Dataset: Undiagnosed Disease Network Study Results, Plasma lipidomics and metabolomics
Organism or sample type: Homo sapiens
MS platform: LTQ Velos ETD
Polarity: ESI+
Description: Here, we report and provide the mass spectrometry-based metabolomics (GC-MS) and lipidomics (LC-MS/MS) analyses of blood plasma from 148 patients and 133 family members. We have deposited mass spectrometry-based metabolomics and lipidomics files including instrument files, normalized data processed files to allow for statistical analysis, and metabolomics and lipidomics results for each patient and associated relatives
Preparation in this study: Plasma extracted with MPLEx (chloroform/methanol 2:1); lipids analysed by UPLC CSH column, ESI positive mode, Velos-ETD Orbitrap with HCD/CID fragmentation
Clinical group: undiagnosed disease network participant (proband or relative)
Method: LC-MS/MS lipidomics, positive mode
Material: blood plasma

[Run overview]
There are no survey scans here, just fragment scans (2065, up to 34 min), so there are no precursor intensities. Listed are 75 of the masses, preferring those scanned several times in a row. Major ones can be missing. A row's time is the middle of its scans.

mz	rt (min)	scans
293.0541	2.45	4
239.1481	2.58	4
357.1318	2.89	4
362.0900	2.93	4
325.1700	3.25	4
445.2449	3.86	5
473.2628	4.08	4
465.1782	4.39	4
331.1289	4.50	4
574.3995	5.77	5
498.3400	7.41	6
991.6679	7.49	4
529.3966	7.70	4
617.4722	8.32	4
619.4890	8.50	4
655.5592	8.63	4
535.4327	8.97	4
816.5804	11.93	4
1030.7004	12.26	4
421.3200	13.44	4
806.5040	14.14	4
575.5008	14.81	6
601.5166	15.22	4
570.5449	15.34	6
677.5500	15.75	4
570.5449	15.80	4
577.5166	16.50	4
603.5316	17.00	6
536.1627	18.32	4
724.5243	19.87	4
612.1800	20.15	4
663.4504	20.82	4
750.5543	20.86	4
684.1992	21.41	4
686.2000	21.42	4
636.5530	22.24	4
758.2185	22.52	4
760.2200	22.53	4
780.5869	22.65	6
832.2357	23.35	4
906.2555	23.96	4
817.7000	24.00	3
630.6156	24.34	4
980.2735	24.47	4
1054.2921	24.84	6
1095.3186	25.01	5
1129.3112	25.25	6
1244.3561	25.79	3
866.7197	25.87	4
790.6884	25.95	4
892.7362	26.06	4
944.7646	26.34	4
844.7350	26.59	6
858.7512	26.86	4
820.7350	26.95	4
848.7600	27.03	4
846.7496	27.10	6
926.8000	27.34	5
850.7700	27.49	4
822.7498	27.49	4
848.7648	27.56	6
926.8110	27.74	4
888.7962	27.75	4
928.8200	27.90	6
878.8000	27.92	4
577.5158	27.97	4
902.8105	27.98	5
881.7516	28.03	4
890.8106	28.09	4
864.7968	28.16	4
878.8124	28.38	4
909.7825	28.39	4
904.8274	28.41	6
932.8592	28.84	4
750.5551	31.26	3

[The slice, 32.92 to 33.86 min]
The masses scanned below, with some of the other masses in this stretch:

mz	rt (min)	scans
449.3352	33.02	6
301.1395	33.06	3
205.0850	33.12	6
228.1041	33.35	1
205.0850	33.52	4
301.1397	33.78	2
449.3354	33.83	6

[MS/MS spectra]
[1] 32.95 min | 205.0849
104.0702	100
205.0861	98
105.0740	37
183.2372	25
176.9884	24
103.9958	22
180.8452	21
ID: Tentative composition C12H13O3+. This scan alone may not settle the call.

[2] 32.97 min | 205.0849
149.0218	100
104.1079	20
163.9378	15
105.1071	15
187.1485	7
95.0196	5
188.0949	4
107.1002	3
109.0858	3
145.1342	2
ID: The ion is C12H13O3+. This scan alone may not settle the call. Some main peaks are unassigned, so the spectrum may be mixed.

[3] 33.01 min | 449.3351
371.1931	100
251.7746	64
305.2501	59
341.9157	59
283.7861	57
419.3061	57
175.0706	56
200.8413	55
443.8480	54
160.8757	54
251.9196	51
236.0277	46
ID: The ion is C26H45N2O4+. This scan alone may not settle the call.

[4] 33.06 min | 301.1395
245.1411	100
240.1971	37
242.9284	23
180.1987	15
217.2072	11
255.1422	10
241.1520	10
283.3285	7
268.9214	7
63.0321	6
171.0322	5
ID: Tentative composition C16H22NaO4+.

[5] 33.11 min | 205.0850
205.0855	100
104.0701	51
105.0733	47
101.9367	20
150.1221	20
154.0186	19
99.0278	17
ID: Tentative composition C12H13O3+. This scan alone may not settle the call.

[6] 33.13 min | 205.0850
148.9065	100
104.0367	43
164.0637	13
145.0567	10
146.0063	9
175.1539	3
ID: Tentative composition C12H13O3+. This scan alone may not settle the call. Some main peaks are unassigned, so the spectrum may be mixed.

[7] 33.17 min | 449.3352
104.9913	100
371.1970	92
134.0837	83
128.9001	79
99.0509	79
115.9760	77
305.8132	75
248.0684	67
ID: Tentative composition C26H45N2O4+. This scan alone may not settle the call.

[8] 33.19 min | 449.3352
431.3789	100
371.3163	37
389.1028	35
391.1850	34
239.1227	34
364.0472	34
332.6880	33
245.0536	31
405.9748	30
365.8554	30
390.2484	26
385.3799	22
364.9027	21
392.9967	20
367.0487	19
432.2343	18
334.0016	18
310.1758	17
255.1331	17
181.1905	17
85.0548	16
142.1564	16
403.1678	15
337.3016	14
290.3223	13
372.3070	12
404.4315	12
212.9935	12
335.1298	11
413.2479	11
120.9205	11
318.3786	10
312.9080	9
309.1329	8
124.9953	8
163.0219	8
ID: Tentative composition C26H45N2O4+. This scan alone may not settle the call. Some main peaks are unassigned, so the spectrum may be mixed.

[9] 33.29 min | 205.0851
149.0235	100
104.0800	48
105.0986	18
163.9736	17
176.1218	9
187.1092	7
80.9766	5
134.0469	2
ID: C12H13O3+; most likely C12H12O3 as [M+H]+. No structure assigned. (p = 0.70).
Possible structures for C12H14O4 [M+H-H2O]+ (probability):
Monobutyl phthalate, CCCCOC(=O)c1ccccc1C(=O)O: 0.11
something else: 0.89
Annotated peaks:
149.0235: C8H5O3+

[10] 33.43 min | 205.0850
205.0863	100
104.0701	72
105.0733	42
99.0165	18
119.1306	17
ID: Tentative composition C12H13O3+. This scan alone may not settle the call.

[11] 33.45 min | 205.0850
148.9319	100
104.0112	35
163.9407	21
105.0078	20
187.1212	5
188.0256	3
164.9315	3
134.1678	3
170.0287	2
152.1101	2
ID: Tentative composition C12H13O3+. This scan alone may not settle the call. Some main peaks are unassigned, so the spectrum may be mixed.

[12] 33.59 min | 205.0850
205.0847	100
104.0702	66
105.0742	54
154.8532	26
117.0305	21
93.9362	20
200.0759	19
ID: Tentative composition C12H13O3+. This scan alone may not settle the call.

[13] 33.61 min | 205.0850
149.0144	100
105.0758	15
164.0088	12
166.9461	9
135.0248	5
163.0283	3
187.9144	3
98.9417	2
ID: Tentative composition C12H13O3+. This scan alone may not settle the call. Some main peaks are unassigned, so the spectrum may be mixed.

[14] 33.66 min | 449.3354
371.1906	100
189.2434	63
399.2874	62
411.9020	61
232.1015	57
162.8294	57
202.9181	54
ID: Tentative composition C26H45N2O4+. This scan alone may not settle the call.

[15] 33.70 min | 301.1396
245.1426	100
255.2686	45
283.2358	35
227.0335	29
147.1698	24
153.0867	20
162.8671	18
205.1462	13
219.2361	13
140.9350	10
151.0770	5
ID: Tentative composition C16H22NaO4+. This scan alone may not settle the call.

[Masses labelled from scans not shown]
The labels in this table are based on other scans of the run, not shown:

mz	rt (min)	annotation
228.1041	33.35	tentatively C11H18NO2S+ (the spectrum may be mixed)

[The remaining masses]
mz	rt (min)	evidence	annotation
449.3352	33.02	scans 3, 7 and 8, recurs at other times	probably C26H45N2O4+ (perhaps background, or a peak's tail)
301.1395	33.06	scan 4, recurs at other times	tentatively C16H22NaO4+ (perhaps background, or a peak's tail)
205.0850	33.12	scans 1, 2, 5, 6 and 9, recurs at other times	probably C12H12O3 [M+H]+ (perhaps background, or a peak's tail)
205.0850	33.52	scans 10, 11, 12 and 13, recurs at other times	tentatively C12H13O3+ (perhaps background, or a peak's tail)
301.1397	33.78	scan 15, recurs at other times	tentatively C16H22NaO4+ (perhaps background, or a peak's tail)
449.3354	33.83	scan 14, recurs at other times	tentatively C26H45N2O4+ (perhaps background, or a peak's tail)